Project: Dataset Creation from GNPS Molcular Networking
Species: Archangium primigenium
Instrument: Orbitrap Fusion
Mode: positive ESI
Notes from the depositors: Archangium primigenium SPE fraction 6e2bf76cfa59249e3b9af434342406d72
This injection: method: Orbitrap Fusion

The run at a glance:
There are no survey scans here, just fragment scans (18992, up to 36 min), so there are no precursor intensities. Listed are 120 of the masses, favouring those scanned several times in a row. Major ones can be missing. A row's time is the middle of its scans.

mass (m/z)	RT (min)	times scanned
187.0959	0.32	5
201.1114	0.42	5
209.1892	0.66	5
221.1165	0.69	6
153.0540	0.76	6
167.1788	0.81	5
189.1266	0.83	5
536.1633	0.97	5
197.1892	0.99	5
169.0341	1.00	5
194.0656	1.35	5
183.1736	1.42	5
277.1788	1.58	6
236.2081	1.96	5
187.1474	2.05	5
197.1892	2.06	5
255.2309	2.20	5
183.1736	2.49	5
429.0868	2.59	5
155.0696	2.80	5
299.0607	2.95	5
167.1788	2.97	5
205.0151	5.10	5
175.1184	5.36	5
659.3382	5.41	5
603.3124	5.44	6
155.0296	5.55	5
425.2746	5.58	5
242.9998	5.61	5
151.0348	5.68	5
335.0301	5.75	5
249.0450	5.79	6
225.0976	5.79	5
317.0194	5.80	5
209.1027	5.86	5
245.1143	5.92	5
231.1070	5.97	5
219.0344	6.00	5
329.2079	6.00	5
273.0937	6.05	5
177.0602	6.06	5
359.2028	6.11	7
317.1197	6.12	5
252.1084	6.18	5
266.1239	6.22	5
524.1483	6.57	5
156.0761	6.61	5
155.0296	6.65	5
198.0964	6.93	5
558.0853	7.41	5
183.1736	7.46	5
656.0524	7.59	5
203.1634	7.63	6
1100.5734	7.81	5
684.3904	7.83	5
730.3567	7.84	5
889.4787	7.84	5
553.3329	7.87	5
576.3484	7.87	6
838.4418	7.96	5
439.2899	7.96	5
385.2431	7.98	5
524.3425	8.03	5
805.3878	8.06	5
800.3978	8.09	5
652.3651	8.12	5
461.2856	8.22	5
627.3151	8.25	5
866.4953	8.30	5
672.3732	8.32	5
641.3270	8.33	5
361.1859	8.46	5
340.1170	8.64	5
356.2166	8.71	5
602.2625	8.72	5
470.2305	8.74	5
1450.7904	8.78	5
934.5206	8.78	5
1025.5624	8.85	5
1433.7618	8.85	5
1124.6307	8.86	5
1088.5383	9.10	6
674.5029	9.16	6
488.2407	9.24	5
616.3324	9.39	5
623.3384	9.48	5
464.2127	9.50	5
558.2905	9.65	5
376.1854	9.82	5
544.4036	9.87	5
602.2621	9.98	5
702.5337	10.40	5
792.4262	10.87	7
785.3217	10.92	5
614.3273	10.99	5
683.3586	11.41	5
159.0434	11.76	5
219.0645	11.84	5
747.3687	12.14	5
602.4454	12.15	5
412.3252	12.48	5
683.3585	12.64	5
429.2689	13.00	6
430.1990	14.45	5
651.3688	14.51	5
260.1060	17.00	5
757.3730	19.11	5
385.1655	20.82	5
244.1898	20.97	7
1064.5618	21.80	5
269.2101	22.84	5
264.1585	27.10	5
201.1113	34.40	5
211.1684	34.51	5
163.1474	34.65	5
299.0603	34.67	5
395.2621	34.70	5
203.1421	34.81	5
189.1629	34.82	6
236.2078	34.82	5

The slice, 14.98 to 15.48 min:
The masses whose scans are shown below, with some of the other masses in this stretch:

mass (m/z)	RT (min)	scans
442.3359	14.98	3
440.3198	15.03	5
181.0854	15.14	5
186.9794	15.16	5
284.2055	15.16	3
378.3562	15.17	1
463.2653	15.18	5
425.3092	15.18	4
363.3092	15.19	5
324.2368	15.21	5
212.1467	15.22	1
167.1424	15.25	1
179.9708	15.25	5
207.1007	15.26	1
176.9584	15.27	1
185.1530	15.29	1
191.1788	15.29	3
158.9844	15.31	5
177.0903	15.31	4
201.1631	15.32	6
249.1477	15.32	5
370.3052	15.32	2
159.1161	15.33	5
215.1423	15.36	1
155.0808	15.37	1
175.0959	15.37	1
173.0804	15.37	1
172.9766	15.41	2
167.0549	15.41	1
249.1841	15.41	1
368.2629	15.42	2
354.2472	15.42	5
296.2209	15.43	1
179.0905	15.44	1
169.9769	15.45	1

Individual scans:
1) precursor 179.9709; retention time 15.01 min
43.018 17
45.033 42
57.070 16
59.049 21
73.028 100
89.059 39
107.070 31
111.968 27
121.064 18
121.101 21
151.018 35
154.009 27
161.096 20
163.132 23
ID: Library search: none. No formula scored well. Small ions: 43.018 C2H3O+.

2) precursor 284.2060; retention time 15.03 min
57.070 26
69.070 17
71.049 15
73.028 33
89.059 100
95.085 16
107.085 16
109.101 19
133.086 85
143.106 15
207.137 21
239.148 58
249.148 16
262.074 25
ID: Ion formula probably C12H30NO6+. The call may need more than this one scan.
Candidates for C12H26O6 [M+NH4]+, with the chance of each:
3,6,9,12,15-Pentaoxaheptadecan-1-ol, CCOCCOCCOCCOCCOCCO: 0.24
other: 0.76
Peak formulas, by exact mass:
239.148 = C10H23O6+ (loss of C2H7N)
143.106 = C8H15O2+
133.086 = C6H13O3+
109.101 = C8H13+
107.085 = C8H11+
95.085 = C7H11+
89.059 = C4H9O2+
73.028 = C3H5O2+
71.049 = C4H7O+
69.070 = C5H9+
57.070 = C4H9+

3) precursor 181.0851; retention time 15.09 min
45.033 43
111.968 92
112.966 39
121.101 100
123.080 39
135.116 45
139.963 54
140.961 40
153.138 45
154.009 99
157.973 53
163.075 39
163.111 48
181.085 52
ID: C10H13O3+; most likely C10H12O3 as [M+H]+. No structure assigned.

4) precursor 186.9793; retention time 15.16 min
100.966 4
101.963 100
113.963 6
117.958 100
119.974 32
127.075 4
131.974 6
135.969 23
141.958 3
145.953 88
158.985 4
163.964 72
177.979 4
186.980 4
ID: Likely inorganic or metal-containing ion.

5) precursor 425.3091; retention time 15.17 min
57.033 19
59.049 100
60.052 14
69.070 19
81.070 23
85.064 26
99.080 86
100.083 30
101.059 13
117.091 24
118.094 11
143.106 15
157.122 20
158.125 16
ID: [M+H]+ of C21H44O8; a weak lead is PPG (7), CC(O)COC(C)COC(C)COC(C)COC(C)COC(C)COC(C)CO or something close to it. Likely class: Organooxygen compounds.
Peak formulas, by exact mass:
157.122 = C9H17O2+
143.106 = C8H15O2+
117.091 = C6H13O2+
101.059 = C5H9O2+
99.080 = C6H11O+
85.064 = C5H9O+
81.070 = C6H9+
69.070 = C5H9+
59.049 = C3H7O+
57.033 = C3H5O+

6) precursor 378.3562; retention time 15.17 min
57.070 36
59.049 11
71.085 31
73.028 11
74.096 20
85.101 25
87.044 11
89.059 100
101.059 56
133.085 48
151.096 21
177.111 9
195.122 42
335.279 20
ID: Ion formula probably C21H48NO4+. Likely class: Organooxygen compounds.
Peak formulas, by exact mass:
151.096 = C6H15O4+
101.059 = C5H9O2+
87.044 = C4H7O2+
85.101 = C6H13+
73.028 = C3H5O2+
71.085 = C5H11+
59.049 = C3H7O+
57.070 = C4H9+

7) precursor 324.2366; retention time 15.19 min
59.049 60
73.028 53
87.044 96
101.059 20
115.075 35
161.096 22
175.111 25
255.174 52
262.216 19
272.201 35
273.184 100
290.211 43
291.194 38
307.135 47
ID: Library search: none. No formula scored well. Small ions: 115.075 C6H11O2+, 101.059 C5H9O2+, 87.044 C4H7O2+, 73.028 C3H5O2+, 59.049 C3H7O+.

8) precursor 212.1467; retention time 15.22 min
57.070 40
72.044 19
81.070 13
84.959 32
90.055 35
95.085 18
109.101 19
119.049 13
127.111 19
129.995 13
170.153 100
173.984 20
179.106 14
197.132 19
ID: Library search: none. No formula scored well. Small ions: 109.101 C8H13+, 95.085 C7H11+, 81.070 C6H9+, 57.070 C4H9+.

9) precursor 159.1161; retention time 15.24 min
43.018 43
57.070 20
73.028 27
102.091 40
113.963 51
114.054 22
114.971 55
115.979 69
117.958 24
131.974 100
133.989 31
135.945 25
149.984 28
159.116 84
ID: Ion formula probably C12H15+. The call may need more than this one scan. Some main peaks are unassigned, so the spectrum may be mixed.

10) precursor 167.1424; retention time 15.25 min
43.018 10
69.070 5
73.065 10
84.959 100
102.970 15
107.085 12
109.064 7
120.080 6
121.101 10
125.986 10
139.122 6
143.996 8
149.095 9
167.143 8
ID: C11H19O+; most likely C11H18O as [M+H]+. No structure assigned. Some main peaks are unassigned, so the spectrum may be mixed.

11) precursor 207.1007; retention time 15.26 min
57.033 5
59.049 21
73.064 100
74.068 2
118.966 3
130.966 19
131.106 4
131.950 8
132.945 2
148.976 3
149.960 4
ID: Composition C12H15O3+; not identified further.
Peak formulas, by exact mass:
73.064 = C4H9O+
59.049 = C3H7O+
57.033 = C3H5O+

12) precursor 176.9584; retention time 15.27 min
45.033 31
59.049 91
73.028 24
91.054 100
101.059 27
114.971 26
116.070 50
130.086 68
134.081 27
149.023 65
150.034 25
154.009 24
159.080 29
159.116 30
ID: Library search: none. No formula scored well.

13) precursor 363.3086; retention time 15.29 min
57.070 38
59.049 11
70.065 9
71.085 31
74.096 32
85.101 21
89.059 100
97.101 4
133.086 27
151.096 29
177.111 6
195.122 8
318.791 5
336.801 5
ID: [M+H]+ of C20H42O5; a weak lead is 2-[2-[2-[2-(5-methylundecoxy)ethoxy]ethoxy]ethoxy]ethanol, CCCCCCC(C)CCCCOCCOCCOCCOCCO or something close to it.
Peak formulas, by exact mass:
195.122 = C8H19O5+
151.096 = C6H15O4+
97.101 = C7H13+
85.101 = C6H13+
71.085 = C5H11+
59.049 = C3H7O+
57.070 = C4H9+

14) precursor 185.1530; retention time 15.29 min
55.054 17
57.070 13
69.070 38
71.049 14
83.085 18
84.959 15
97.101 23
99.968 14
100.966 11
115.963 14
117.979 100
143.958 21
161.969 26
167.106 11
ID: C11H21O2+; most likely C11H20O2 as [M+H]+. No structure assigned. Some main peaks are unassigned, so the spectrum may be mixed.

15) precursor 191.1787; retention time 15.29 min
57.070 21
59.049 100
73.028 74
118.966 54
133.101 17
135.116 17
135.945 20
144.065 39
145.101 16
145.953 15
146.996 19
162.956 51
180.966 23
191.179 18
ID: Ion formula probably C14H23+. The call may need more than this one scan. Some main peaks are unassigned, so the spectrum may be mixed.

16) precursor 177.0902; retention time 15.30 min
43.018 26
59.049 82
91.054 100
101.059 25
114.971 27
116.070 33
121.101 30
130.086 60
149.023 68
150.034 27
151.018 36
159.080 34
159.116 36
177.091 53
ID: C11H13O2+; most likely C11H12O2 as [M+H]+. No structure assigned.

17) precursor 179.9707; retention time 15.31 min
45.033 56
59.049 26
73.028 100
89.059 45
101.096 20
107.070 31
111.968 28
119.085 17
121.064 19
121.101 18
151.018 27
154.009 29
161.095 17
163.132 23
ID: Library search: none. No formula scored well.

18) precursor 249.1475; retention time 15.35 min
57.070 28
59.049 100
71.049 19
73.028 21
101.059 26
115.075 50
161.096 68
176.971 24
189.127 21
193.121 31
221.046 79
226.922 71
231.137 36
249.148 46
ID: C15H21O3+; most likely C15H20O3 as [M+H]+. No structure assigned.
Peak formulas, by exact mass:
249.148 = C15H21O3+ (precursor)
231.137 = C15H19O2+ (loss of H2O)
193.121 = C12H17O2+ (loss of C3H4O)
189.127 = C13H17O+ (loss of C2H4O2)
161.096 = C11H13O+ (loss of C4H8O2)
115.075 = C6H11O2+
101.059 = C5H9O2+
73.028 = C3H5O2+
71.049 = C4H7O+
59.049 = C3H7O+
57.070 = C4H9+

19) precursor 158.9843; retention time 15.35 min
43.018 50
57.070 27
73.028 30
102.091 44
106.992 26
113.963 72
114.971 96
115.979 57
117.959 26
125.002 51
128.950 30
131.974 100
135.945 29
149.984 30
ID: Reads as iron adduct ion (FeC3H7N2O2+).

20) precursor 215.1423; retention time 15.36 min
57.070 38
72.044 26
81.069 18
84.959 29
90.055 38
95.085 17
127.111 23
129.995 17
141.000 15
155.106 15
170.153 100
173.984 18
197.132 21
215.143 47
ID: Ion formula probably C15H19O+. Some main peaks are unassigned, so the spectrum may be mixed.

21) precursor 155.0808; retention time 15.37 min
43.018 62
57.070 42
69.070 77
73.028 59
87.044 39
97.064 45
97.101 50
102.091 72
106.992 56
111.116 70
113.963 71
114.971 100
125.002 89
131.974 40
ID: Ion formula probably C7H11N2O2+. Some main peaks are unassigned, so the spectrum may be mixed.

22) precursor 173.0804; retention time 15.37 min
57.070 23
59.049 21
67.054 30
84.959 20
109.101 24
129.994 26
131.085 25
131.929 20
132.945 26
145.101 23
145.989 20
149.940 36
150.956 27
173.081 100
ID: Ion formula probably C8H13O4+. The call may need more than this one scan.

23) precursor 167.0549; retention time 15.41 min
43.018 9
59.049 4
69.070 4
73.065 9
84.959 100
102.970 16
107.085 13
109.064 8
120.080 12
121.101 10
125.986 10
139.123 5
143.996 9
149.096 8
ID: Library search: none. No formula scored well. Small ions: 43.018 C2H3O+.

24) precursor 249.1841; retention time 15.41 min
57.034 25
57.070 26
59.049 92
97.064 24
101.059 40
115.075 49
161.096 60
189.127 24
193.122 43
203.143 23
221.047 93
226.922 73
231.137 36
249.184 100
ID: Ion formula probably C16H25O2+.
Peak formulas, by exact mass:
249.184 = C16H25O2+ (precursor)
203.143 = C14H19O+ (loss of C2H6O)
193.122 = C12H17O2+ (loss of C4H8)
189.127 = C13H17O+ (loss of C3H8O)
161.096 = C11H13O+ (loss of C5H12O)
115.075 = C6H11O2+
101.059 = C5H9O2+
97.064 = C6H9O+
59.049 = C3H7O+
57.070 = C4H9+
57.034 = C3H5O+

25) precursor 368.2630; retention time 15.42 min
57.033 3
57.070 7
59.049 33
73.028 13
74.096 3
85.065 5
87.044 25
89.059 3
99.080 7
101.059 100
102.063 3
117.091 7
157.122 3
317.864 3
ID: C17H38NO7+; most likely C17H34O7 as [M+NH4]+. No structure assigned.
Peak formulas, by exact mass:
117.091 = C6H13O2+
101.059 = C5H9O2+
99.080 = C6H11O+
87.044 = C4H7O2+
85.065 = C5H9O+
73.028 = C3H5O2+
59.049 = C3H7O+
57.070 = C4H9+

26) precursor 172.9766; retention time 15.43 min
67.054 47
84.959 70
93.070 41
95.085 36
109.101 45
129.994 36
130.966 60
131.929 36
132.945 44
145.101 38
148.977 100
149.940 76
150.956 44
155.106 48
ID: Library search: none. No formula scored well. Losses from the precursor: C2H2O to 130.966.

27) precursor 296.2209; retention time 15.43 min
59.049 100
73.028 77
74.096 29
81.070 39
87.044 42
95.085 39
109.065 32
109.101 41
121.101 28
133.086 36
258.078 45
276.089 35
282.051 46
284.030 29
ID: Ion formula probably C17H30NO3+.
Peak formulas, by exact mass:
121.101 = C9H13+
109.101 = C8H13+
109.065 = C7H9O+
95.085 = C7H11+
87.044 = C4H7O2+
81.070 = C6H9+
73.028 = C3H5O2+
59.049 = C3H7O+

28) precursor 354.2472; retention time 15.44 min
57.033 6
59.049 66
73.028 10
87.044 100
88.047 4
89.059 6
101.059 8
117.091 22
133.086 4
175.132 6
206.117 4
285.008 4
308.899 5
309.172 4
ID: Ion formula probably C16H36NO7+.
Peak formulas, by exact mass:
175.132 = C9H19O3+
117.091 = C6H13O2+
101.059 = C5H9O2+
89.059 = C4H9O2+
87.044 = C4H7O2+
73.028 = C3H5O2+
59.049 = C3H7O+
57.033 = C3H5O+

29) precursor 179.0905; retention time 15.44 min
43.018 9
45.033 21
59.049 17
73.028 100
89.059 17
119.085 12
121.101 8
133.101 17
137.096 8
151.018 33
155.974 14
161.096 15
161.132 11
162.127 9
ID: C7H15O5+; most likely C7H14O5 as [M+H]+. No structure assigned.
Peak formulas, by exact mass:
89.059 = C4H9O2+ (loss of C3H6O3)
73.028 = C3H5O2+
59.049 = C3H7O+
45.033 = C2H5O+
43.018 = C2H3O+

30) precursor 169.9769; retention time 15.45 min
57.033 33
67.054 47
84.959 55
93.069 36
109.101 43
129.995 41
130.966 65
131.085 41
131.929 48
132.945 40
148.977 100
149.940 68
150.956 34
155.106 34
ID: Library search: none. No formula scored well.

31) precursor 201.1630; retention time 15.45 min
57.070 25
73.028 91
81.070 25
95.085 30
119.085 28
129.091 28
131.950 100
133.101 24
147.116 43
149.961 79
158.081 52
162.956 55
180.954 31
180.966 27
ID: Ion formula probably C15H21+. The call may need more than this one scan. Some main peaks are unassigned, so the spectrum may be mixed.

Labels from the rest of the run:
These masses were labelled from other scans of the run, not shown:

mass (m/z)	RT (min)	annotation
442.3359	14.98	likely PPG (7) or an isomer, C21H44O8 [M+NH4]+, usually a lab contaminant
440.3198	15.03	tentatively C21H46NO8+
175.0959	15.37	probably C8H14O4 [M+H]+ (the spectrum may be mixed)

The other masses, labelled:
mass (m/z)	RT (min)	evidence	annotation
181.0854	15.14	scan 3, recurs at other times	probably C10H12O3 [M+H]+ (perhaps background, or a peak's tail)
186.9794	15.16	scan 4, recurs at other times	probably an inorganic or metal-containing ion (perhaps background, or a peak's tail)
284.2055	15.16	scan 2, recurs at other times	tentatively C12H30NO6+ (perhaps background, or a peak's tail)
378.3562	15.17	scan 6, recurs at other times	tentatively C21H48NO4+ (perhaps background, or a peak's tail)
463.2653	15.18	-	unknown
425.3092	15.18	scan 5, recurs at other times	tentatively PPG (7) or an isomer, C21H44O8 [M+H]+, usually a lab contaminant (perhaps background, or a peak's tail)
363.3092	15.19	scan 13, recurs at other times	tentatively 2-[2-[2-[2-(5-methylundecoxy)ethoxy]ethoxy]ethoxy]ethanol or an isomer, C20H42O5 [M+H]+, usually a lab contaminant (perhaps background, or a peak's tail)
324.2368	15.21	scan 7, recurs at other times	unknown (perhaps background, or a peak's tail)
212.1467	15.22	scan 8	unknown
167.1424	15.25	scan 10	probably C11H18O [M+H]+ (the spectrum may be mixed)
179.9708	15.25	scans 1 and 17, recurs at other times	unknown (perhaps background, or a peak's tail)
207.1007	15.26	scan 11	C12H15O3+
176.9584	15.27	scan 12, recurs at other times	unknown (perhaps background, or a peak's tail)
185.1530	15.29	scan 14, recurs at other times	probably C11H20O2 [M+H]+ (the spectrum may be mixed) (perhaps background, or a peak's tail)
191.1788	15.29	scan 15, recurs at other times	tentatively C14H23+ (the spectrum may be mixed) (perhaps background, or a peak's tail)
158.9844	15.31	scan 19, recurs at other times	probably an iron adduct ion (perhaps background, or a peak's tail)
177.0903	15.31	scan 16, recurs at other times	probably C11H12O2 [M+H]+ (perhaps background, or a peak's tail)
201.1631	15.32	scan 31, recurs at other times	tentatively C15H21+ (the spectrum may be mixed) (perhaps background, or a peak's tail)
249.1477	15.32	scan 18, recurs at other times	probably C15H20O3 [M+H]+ (perhaps background, or a peak's tail)
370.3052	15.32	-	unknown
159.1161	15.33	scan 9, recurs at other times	tentatively C12H15+ (the spectrum may be mixed) (perhaps background, or a peak's tail)
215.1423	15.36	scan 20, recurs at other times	tentatively C15H19O+ (the spectrum may be mixed) (perhaps background, or a peak's tail)
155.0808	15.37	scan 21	tentatively C7H11N2O2+ (the spectrum may be mixed)
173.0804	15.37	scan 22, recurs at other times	tentatively C8H13O4+ (perhaps background, or a peak's tail)
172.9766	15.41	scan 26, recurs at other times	unknown (perhaps background, or a peak's tail)
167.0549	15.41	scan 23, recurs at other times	unknown (perhaps background, or a peak's tail)
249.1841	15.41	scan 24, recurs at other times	tentatively C16H25O2+ (perhaps background, or a peak's tail)
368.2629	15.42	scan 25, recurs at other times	probably C17H34O7 [M+NH4]+ (perhaps background, or a peak's tail)
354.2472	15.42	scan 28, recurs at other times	tentatively C16H36NO7+ (perhaps background, or a peak's tail)
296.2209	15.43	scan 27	tentatively C17H30NO3+
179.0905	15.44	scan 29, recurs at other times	probably C7H14O5 [M+H]+ (perhaps background, or a peak's tail)
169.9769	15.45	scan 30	unknown